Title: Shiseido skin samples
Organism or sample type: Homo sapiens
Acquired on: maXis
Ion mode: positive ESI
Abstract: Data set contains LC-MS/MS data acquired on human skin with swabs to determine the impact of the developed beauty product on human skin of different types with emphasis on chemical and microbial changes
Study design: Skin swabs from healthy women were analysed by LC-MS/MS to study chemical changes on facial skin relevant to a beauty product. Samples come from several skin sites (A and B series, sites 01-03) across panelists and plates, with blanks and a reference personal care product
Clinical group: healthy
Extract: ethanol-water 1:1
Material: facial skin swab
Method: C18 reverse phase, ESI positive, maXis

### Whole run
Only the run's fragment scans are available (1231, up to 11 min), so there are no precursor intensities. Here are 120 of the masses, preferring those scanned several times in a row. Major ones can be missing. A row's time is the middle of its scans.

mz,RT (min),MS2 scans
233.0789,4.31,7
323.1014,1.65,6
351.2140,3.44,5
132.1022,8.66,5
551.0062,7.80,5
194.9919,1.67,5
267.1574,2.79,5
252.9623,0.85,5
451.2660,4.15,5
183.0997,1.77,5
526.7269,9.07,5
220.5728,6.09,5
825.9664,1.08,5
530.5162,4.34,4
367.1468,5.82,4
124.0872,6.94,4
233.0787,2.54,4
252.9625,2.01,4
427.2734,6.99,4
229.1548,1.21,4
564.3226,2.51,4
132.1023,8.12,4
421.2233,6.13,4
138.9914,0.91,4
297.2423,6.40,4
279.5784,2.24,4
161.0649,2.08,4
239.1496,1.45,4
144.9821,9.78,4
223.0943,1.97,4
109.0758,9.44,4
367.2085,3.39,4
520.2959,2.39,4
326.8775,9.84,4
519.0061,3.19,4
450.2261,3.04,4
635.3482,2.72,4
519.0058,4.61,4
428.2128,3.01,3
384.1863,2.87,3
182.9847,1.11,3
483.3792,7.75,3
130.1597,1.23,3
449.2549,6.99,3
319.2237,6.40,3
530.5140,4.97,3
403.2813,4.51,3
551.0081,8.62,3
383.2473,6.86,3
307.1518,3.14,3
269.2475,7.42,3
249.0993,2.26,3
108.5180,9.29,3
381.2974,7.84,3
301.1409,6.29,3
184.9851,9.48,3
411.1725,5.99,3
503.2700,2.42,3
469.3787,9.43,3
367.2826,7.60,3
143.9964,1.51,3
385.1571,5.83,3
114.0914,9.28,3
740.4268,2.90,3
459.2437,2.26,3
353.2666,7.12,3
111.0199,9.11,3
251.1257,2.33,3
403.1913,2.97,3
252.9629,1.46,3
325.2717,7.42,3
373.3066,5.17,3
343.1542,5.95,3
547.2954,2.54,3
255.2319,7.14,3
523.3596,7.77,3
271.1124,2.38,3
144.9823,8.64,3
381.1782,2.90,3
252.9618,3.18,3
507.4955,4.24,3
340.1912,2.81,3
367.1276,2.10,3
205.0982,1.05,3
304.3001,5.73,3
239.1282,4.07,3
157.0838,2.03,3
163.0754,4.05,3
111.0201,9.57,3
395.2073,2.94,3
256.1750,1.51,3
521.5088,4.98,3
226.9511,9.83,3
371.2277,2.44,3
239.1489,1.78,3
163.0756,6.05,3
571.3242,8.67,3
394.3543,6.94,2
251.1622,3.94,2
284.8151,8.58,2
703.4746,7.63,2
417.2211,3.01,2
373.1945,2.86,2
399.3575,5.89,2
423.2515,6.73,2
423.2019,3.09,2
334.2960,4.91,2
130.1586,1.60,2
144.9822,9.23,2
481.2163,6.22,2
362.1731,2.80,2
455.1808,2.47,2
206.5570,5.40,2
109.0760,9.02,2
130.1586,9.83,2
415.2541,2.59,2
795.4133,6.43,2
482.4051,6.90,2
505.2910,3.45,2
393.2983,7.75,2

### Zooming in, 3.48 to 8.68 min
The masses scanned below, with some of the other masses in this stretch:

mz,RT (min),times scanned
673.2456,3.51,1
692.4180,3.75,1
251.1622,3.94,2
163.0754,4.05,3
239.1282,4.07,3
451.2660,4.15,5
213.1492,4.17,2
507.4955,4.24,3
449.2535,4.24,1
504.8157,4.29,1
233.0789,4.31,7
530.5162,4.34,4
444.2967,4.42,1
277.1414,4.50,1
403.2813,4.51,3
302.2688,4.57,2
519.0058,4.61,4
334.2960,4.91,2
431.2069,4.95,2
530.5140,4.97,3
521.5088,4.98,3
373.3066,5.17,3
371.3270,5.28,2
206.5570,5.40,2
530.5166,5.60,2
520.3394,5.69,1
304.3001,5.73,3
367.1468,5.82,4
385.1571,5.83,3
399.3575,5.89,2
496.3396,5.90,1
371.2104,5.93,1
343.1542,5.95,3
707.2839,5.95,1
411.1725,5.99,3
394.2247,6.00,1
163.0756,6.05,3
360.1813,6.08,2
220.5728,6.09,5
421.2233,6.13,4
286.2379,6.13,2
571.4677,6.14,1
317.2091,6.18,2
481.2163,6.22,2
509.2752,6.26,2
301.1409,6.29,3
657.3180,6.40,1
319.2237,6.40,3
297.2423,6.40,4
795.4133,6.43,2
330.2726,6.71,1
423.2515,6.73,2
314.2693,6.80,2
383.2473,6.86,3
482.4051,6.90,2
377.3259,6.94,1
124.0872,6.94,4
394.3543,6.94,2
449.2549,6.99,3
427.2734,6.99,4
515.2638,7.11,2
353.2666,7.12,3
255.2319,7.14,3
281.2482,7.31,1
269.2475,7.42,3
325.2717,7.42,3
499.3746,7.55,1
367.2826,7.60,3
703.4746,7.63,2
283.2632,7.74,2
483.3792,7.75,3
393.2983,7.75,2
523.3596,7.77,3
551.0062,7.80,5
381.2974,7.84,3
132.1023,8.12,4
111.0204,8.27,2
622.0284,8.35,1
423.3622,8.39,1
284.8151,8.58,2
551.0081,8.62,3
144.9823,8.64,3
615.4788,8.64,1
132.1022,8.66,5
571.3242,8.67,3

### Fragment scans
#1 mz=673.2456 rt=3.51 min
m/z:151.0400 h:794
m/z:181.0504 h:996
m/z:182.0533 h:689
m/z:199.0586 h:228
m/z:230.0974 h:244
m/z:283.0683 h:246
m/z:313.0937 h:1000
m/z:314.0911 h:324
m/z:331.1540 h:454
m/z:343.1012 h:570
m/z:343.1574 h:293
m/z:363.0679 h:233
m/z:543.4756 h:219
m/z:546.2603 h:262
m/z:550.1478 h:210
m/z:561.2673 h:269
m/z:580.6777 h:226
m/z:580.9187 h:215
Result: Likely formula C34H40O14 ([M+H]+, ion C34H41O14+). A better scan would help confirm this.
Fragment ions: 343.1012 C15H19O9+; 331.1540 C19H23O5+; 313.0937 C14H17O8+; 283.0683 C9H15O10+; 199.0586 C9H11O5+; 181.0504 C9H9O4+; 151.0400 C8H7O3+

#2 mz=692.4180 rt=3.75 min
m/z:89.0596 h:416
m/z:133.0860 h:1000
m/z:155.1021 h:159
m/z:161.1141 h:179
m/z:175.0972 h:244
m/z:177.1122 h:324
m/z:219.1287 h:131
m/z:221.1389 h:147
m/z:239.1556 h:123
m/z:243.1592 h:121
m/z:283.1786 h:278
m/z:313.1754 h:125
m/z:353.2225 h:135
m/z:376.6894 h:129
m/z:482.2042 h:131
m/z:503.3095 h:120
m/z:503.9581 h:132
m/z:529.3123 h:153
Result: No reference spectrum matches. Formula: undetermined. Small ions: 89.0596 C4H9O2+.

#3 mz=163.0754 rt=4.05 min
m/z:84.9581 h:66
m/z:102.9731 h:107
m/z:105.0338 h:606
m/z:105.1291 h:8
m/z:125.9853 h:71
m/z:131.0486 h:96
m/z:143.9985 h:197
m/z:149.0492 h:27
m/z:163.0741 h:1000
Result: The ion is C10H11O2+. Possibly formed in the source.
Fragment ions: 163.0741 precursor; 131.0486 C9H7O+; 105.0338 C7H5O+

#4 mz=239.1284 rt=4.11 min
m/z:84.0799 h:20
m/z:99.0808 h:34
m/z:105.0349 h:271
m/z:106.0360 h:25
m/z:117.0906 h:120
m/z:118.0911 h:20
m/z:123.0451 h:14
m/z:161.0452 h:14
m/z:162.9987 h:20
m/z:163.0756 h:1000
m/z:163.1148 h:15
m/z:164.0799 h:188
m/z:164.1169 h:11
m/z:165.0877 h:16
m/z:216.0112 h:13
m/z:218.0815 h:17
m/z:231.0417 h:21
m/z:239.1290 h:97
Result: Likely formula C13H18O4 ([M+H]+, ion C13H19O4+). Class: Benzene and substituted derivatives.
Fragment ions: 239.1290 precursor; 163.0756 C10H11O2+; 117.0906 C6H13O2+; 105.0349 C7H5O+

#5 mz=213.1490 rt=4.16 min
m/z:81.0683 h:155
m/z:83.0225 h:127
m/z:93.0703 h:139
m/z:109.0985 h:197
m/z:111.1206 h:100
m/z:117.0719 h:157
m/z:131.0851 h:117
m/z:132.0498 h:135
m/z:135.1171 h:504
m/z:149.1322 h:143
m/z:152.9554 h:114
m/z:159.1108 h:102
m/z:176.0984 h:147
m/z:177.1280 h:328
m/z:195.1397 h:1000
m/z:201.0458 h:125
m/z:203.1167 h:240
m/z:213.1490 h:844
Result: The ion is C12H21O3+.
Fragment ions: 213.1490 precursor; 195.1397 C12H19O2+; 177.1280 C12H17O+; 149.1322 C11H17+; 135.1171 C10H15+; 131.0851 C10H11+; 117.0719 C9H9+; 93.0703 C7H9+; 81.0683 C6H9+

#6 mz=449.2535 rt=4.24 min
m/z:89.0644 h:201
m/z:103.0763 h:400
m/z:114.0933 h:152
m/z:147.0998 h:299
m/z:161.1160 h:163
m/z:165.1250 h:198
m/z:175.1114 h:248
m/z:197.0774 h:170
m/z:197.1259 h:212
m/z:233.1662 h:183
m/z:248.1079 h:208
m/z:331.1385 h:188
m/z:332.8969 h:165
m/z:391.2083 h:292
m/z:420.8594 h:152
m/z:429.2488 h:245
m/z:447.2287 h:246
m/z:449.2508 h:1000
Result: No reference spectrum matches. Formula: undetermined. Precursor loses HF to 429.2488. Small ions: 114.0933 C6H12NO+.

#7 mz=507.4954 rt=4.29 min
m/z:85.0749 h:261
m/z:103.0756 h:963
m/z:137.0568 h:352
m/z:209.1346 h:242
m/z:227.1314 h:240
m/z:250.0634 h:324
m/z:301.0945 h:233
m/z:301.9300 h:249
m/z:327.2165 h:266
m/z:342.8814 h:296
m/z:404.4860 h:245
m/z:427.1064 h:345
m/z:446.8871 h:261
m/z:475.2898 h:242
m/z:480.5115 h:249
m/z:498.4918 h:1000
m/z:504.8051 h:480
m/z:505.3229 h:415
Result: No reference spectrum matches. Formula: undetermined. Small ions: 85.0749 C4H9N2+.

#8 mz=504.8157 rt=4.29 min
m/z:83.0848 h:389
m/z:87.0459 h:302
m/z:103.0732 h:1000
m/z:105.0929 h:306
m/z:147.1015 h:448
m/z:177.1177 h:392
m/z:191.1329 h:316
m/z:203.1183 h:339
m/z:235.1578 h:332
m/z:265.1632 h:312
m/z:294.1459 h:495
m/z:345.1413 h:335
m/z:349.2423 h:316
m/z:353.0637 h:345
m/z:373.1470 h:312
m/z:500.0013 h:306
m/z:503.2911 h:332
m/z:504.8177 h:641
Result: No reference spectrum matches. Formula: undetermined. Small ions: 105.0929 C5H13O2+, 87.0459 C4H7O2+, 83.0848 C6H11+.

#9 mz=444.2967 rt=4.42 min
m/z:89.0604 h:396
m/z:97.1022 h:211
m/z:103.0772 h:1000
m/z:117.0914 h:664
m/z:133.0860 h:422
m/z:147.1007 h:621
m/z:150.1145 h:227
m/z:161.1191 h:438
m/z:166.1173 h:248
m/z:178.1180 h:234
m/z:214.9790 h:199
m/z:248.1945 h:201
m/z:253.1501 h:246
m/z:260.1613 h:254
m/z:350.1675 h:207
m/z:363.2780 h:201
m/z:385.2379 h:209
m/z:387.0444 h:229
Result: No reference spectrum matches. Formula: undetermined. Small ions: 103.0772 C5H11O2+, 97.1022 C7H13+, 89.0604 C4H9O2+.

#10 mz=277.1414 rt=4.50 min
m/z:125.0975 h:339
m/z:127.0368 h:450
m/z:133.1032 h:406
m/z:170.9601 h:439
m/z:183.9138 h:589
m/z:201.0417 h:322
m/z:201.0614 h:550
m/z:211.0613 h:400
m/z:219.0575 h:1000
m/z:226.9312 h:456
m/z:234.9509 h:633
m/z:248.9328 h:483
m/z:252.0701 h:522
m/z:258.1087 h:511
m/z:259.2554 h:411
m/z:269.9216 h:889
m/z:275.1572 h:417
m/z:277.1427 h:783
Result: The ion is C14H22NaO4+. This ion alone may not settle the call. Some main peaks are unassigned, so the spectrum may be mixed.

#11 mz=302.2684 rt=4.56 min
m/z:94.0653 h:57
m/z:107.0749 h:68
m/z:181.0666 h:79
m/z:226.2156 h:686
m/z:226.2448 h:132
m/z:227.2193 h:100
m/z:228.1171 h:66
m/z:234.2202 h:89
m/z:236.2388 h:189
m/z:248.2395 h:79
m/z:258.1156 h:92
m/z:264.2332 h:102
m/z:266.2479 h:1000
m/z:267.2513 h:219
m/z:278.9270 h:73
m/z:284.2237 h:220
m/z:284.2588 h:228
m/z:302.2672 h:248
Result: Likely formula C17H35NO3 ([M+H]+, ion C17H36NO3+).
Fragment ions: 302.2672 precursor; 284.2588 C17H34NO2+; 266.2479 C17H32NO+; 248.2395 C17H30N+; 236.2388 C16H30N+; 234.2202 C16H28N+; 226.2156 C14H28NO+; 94.0653 C6H8N+
Chance of each structure for C17H35NO3 [M+H]+: 2-(hydroxymethyl)-6-undecylpiperidine-3,4-diol, CCCCCCCCCCCC1CC(O)C(O)C(CO)N1, p=0.07; 2-dodecyl-5-(hydroxymethyl)pyrrolidine-3,4-diol, CCCCCCCCCCCCC1NC(CO)C(O)C1O, p=0.06; other, p=0.87

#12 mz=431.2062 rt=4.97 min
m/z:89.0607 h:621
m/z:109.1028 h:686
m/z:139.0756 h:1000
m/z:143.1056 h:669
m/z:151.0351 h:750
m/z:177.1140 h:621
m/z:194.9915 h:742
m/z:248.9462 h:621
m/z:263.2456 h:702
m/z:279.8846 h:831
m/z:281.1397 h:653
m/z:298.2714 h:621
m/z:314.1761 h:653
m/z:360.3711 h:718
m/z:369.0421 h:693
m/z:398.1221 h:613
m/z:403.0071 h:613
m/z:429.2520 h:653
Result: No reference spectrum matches. Formula: undetermined. Small ions: 109.1028 C8H13+, 89.0607 C4H9O2+.

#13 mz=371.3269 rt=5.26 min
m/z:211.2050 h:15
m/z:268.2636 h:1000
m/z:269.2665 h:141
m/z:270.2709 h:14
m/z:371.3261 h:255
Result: The ion is C21H43N2O3+.
Fragment ions: 371.3261 precursor; 268.2636 C17H34NO+

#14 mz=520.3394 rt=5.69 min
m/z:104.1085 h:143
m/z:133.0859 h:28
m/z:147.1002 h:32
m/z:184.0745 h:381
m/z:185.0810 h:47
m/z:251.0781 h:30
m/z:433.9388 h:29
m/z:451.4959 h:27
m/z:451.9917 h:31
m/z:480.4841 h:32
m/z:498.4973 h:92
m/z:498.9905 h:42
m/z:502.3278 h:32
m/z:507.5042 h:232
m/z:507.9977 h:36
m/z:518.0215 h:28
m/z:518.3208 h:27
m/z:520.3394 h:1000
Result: LPC 18:2, C26H50NO7P, [M+H]+; lysophosphatidylcholine by its class-specific fragments. The chain is known only by its carbons and double bonds.
Fragment ions: 520.3394 precursor; 502.3278 C26H49NO6P+; 185.0810 C9H13O4+; 147.1002 C7H15O3+; 104.1085 C5H14NO+

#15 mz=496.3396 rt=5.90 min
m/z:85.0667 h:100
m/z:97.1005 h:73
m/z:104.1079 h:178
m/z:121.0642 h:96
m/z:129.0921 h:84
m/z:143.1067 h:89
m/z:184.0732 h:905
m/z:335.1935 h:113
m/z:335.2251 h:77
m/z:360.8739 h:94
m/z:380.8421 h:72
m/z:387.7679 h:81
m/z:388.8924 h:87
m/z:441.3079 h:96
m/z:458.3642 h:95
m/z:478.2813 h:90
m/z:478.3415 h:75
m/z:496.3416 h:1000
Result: Lipid: LPC 16:0 (C24H50NO7P, [M+H]+).
Fragment ions: 496.3416 precursor; 184.0732 C5H15NO4P+; 143.1067 C8H15O2+; 129.0921 C7H13O2+; 121.0642 C8H9O+; 104.1079 C5H14NO+; 97.1005 C7H13+; 85.0667 C5H9O+

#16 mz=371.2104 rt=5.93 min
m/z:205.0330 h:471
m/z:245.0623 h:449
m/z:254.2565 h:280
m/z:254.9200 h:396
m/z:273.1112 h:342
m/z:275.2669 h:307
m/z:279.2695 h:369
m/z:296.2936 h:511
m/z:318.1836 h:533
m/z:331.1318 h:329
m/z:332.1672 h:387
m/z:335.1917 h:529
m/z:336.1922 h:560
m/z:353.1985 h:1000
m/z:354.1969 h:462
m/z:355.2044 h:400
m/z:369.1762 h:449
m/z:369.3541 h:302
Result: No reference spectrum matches. Formula: undetermined. Precursor loses H2O to 353.1985, 2 H2O to 335.1917.

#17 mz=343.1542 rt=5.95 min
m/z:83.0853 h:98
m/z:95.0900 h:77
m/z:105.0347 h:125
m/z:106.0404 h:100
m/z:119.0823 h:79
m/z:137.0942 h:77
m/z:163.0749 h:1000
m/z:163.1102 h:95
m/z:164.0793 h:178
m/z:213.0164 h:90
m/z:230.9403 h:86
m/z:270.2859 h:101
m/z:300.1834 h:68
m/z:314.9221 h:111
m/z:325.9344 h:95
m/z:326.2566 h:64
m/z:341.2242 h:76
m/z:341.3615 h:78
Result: Likely Di(propylene glycol) dibenzoate, CC(COCC(C)OC(=O)c1ccccc1)OC(=O)c1ccccc1 or a close isomer (C20H22O5, [M+H]+).
Fragment ions: 163.1102 C11H15O+; 163.0749 C10H11O2+; 105.0347 C7H5O+; 83.0853 C6H11+
Chance of each structure for C20H22O5 [M+H]+: Di(propylene glycol) dibenzoate, CC(COCC(C)OC(=O)c1ccccc1)OC(=O)c1ccccc1, p=0.43; 2-(2-benzoyloxypropoxy)propyl benzoate, CC(COC(=O)c1ccccc1)OCC(C)OC(=O)c1ccccc1, p=0.04; 3-(2-benzoyloxypropoxy)propyl benzoate, CC(COCCCOC(=O)c1ccccc1)OC(=O)c1ccccc1, p=0.03; other, p=0.50

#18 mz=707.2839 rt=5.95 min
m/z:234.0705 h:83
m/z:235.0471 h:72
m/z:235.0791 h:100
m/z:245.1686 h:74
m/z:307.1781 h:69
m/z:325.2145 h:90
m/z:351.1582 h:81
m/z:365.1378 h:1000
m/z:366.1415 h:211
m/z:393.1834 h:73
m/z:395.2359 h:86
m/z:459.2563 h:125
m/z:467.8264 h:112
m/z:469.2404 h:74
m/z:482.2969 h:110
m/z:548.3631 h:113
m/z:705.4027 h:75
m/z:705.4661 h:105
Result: Appears at about the same time as scan 17, and together they fit one molecule, C20H22O5, as [M+H]+ there and [2M+Na]+ here. [2M+Na]+ of C20H22O5; a weak lead is Di(propylene glycol) dibenzoate, CC(COCC(C)OC(=O)c1ccccc1)OC(=O)c1ccccc1 or something close to it. This ion alone may not settle the call.
Fragment ions: 307.1781 C14H27O7+; 235.0471 C8H11O8+

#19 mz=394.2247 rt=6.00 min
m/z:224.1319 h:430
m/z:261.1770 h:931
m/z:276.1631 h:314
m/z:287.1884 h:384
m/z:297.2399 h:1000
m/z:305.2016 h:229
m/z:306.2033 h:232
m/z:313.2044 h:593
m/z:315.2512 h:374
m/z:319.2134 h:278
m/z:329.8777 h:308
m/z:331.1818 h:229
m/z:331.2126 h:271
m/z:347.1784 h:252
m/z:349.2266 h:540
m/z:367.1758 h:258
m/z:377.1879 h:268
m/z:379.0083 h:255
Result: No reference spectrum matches. Candidate ion formulas, none certain: C18H36NO6S+, score 0.26.

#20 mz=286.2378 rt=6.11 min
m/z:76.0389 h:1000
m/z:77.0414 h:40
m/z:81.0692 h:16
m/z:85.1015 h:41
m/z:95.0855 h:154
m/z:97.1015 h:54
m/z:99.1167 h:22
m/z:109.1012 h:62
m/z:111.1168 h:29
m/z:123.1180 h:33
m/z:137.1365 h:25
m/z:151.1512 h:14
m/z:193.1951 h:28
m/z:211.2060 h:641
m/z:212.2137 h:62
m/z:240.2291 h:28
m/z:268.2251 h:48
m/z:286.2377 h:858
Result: The ion is C16H32NO3+. Class: Carboxylic acids and derivatives.
Fragment ions: 286.2377 precursor; 268.2251 C16H30NO2+; 211.2060 C14H27O+; 109.1012 C8H13+; 97.1015 C7H13+; 95.0855 C7H11+; 85.1015 C6H13+; 76.0389 C2H6NO2+

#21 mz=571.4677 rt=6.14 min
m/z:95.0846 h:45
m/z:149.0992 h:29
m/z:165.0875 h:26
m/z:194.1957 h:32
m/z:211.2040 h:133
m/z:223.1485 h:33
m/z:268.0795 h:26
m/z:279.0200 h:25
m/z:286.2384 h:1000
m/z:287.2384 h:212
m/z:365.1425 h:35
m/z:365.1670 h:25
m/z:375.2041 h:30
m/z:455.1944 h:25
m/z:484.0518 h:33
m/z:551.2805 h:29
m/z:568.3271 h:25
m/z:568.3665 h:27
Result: [2M+H]+ of C16H31NO3; a weak lead is Gly-C14:0, CCCCCCCCCCCCCC(=O)NCC(=O)O or something close to it. This ion alone may not settle the call.
Fragment ions: 287.2384 C20H31O+; 286.2384 C16H32NO3+; 211.2040 C14H27O+; 95.0846 C7H11+

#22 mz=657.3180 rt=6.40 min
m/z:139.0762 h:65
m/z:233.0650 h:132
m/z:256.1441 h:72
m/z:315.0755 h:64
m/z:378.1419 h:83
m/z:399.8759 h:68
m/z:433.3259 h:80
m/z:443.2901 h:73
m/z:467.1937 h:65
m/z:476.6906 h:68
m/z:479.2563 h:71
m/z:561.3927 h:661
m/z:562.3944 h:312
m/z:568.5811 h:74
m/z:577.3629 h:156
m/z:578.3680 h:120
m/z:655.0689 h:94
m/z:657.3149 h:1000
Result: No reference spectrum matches. Formula: undetermined. Precursor loses SO3 to 577.3629.

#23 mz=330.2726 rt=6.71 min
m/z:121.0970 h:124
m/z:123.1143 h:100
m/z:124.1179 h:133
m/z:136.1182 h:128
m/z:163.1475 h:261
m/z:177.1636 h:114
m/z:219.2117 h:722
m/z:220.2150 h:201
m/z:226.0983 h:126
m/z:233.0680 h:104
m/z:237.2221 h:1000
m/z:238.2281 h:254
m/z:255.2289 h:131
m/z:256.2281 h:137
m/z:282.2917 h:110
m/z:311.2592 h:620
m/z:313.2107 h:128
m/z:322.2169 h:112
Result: Likely formula C19H36O4 ([M+H]+, ion C19H37O4+). What was isolated is the M+1 isotope of that ion.

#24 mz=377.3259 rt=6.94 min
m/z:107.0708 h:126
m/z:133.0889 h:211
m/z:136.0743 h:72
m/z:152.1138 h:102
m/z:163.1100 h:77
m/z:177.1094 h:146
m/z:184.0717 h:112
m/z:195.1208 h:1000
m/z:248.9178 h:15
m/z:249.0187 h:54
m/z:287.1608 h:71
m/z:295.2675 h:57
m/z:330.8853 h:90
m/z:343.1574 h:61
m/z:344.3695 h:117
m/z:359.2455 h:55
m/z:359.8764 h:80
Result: The ion is C21H45O5+. This ion alone may not settle the call.
Fragment ions: 195.1208 C8H19O5+; 163.1100 C11H15O+; 107.0708 C4H11O3+

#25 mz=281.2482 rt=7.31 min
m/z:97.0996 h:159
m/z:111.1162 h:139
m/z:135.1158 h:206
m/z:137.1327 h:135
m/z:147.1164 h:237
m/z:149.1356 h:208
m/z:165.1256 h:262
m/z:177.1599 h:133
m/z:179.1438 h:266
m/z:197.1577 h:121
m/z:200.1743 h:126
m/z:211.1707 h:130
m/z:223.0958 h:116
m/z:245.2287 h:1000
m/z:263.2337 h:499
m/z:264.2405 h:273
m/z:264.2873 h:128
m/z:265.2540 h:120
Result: The ion is C18H33O2+.
Fragment ions: 245.2287 C18H29+; 211.1707 C13H23O2+; 179.1438 C12H19O+; 165.1256 C11H17O+; 147.1164 C11H15+; 137.1327 C10H17+; 135.1158 C10H15+; 111.1162 C8H15+; 97.0996 C7H13+

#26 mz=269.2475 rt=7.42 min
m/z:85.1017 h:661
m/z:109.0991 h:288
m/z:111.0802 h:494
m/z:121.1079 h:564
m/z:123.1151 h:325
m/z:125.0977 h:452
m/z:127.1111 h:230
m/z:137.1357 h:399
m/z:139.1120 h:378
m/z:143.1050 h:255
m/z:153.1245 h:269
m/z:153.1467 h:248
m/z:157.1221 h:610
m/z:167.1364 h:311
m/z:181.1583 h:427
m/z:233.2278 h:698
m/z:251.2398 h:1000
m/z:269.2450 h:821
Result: The ion is C17H33O2+.
Fragment ions: 269.2450 precursor; 251.2398 C17H31O+; 233.2278 C17H29+; 181.1583 C12H21O+; 157.1221 C9H17O2+; 143.1050 C8H15O2+; 139.1120 C9H15O+; 127.1111 C8H15O+; 125.0977 C8H13O+; 123.1151 C9H15+; 111.0802 C7H11O+; 85.1017 C6H13+
Chance of each structure for C17H32O2 [M+H]+: 5-tridecyloxolan-2-one, CCCCCCCCCCCCCC1CCC(=O)O1, p=0.21; other, p=0.79

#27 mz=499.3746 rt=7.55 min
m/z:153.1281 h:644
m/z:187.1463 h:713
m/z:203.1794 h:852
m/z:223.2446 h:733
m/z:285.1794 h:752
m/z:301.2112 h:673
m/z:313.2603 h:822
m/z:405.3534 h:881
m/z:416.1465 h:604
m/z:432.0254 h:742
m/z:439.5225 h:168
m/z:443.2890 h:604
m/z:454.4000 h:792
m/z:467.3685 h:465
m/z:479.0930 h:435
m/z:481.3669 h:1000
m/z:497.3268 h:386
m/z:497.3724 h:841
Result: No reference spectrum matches. Candidate ion formulas, none certain: C27H51N2O6+, score 0.40. Precursor loses H2O to 481.3669.

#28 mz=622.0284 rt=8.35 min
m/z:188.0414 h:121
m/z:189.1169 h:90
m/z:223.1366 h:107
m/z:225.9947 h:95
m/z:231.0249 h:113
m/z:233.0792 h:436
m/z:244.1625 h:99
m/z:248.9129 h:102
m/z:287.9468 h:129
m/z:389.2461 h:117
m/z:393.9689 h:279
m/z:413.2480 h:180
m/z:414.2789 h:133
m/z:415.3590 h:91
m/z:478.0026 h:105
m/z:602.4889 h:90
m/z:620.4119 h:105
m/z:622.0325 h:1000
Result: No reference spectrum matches. Formula: undetermined.

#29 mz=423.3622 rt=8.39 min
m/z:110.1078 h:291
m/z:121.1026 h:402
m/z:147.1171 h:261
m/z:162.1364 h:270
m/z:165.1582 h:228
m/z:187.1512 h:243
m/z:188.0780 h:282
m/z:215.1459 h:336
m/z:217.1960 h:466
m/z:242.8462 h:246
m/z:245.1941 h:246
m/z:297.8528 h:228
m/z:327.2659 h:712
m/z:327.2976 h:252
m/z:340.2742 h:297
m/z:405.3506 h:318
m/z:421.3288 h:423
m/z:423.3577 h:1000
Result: Ion formula probably C30H47O+. Some main peaks are unassigned, so the spectrum may be mixed.

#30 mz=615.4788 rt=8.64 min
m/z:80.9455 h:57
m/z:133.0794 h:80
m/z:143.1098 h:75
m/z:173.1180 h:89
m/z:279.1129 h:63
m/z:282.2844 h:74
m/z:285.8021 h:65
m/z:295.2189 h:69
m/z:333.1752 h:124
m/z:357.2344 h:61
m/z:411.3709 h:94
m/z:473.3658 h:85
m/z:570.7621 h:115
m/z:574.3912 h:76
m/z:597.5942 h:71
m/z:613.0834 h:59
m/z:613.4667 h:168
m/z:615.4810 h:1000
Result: Ion formula probably C30H67N2O10+. This ion alone may not settle the call.

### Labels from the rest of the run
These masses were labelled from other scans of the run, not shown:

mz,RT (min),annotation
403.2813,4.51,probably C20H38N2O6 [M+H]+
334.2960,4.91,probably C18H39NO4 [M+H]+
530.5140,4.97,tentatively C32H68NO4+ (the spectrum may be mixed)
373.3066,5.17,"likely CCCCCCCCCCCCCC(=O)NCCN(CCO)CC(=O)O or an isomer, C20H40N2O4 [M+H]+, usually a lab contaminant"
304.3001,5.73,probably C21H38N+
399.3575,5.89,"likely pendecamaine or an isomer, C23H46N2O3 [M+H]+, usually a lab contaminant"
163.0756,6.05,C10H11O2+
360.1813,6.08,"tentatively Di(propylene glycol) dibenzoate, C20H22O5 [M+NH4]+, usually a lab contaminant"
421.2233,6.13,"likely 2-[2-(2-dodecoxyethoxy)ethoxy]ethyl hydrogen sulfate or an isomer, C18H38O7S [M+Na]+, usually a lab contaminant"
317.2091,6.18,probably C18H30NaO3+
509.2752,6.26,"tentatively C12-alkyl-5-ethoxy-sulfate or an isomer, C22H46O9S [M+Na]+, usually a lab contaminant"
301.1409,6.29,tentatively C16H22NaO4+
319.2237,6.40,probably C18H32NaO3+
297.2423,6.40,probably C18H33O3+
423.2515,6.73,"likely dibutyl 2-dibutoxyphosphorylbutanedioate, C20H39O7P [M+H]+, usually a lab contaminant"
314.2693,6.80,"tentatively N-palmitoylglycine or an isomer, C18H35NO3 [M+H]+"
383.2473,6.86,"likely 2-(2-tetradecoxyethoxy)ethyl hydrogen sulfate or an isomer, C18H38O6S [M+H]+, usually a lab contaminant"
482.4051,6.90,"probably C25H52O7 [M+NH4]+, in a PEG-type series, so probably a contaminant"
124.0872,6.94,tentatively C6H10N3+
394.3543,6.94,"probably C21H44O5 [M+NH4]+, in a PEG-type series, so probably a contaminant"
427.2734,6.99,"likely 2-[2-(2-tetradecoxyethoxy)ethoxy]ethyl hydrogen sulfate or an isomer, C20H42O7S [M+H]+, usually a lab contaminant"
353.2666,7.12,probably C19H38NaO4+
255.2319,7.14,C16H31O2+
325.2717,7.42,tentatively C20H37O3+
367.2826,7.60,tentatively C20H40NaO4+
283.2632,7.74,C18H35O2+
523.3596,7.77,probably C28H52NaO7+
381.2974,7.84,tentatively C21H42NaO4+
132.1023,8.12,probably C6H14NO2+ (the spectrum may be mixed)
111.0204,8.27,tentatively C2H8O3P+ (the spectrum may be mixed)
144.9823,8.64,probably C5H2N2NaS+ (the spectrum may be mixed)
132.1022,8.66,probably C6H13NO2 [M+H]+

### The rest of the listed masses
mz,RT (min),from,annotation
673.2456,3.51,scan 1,probably C34H40O14 [M+H]+
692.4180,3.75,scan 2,no label
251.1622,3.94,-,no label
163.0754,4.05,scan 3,C10H11O2+
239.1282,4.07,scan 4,probably C13H18O4 [M+H]+
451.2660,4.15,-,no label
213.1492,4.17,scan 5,C12H21O3+
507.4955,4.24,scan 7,no label
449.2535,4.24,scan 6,no label
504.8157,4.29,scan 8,no label
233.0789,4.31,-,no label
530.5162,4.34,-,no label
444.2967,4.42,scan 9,no label
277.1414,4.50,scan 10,probably C14H22NaO4+ (the spectrum may be mixed)
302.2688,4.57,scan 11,probably C17H35NO3 [M+H]+
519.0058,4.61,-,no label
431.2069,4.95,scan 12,no label
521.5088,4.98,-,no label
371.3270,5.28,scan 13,C21H43N2O3+
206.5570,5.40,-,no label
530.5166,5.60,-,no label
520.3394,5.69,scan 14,"LPC 18:2, C26H50NO7P [M+H]+"
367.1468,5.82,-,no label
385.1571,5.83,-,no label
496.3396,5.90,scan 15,"LPC 16:0, C24H50NO7P [M+H]+"
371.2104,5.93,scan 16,no label
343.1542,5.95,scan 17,"likely Di(propylene glycol) dibenzoate or an isomer, C20H22O5 [M+H]+, usually a lab contaminant"
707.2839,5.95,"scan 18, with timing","probably [2M+Na]+ of the molecule that gives 343.1542 (likely Di(propylene glycol) dibenzoate or an isomer), usually a lab contaminant"
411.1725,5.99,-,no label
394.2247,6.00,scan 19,no label
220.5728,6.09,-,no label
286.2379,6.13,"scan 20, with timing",probably [M+H]+ of the molecule that gives 571.4677 (tentatively Gly-C14:0 or an isomer)
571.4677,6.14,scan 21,"tentatively Gly-C14:0 or an isomer, C16H31NO3 [2M+H]+"
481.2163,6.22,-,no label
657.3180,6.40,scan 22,no label
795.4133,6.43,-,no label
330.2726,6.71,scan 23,perhaps an isotope peak of C19H37O4+
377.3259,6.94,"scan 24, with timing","probably [M+H]+ of the molecule that gives 394.3543 (C21H44O5), in a PEG-type series, so probably a contaminant"
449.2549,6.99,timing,"probably [M+Na]+ of the molecule that gives 427.2734 (C20H42O7S), usually a lab contaminant"
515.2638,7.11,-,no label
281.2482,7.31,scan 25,C18H33O2+
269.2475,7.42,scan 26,C17H33O2+
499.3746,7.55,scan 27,no label
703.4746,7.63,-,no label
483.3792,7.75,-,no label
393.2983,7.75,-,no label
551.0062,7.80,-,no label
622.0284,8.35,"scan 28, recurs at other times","no label (perhaps background, or a peak's tail)"
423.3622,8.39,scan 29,tentatively C30H47O+ (the spectrum may be mixed)
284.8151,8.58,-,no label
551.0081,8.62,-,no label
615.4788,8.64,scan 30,tentatively C30H67N2O10+
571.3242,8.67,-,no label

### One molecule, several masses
- At 5.95 min, 2 masses probably come from one molecule, likely Di(propylene glycol) dibenzoate or an isomer (C20H22O5), usually a lab contaminant: 343.1542 [M+H]+ and 707.2839 [2M+Na]+.
- At 6.14 min, 2 masses probably come from one molecule, tentatively Gly-C14:0 or an isomer (C16H31NO3): 571.4677 [2M+H]+ and 286.2379 [M+H]+.
- At 6.94 min, 2 masses probably come from one molecule, C21H44O5, in a PEG-type series, so probably a contaminant: 394.3543 [M+NH4]+ and 377.3259 [M+H]+.
- At 6.99 min, 2 masses probably come from one molecule, likely 2-[2-(2-tetradecoxyethoxy)ethoxy]ethyl hydrogen sulfate or an isomer (C20H42O7S), usually a lab contaminant: 427.2734 [M+H]+ and 449.2549 [M+Na]+.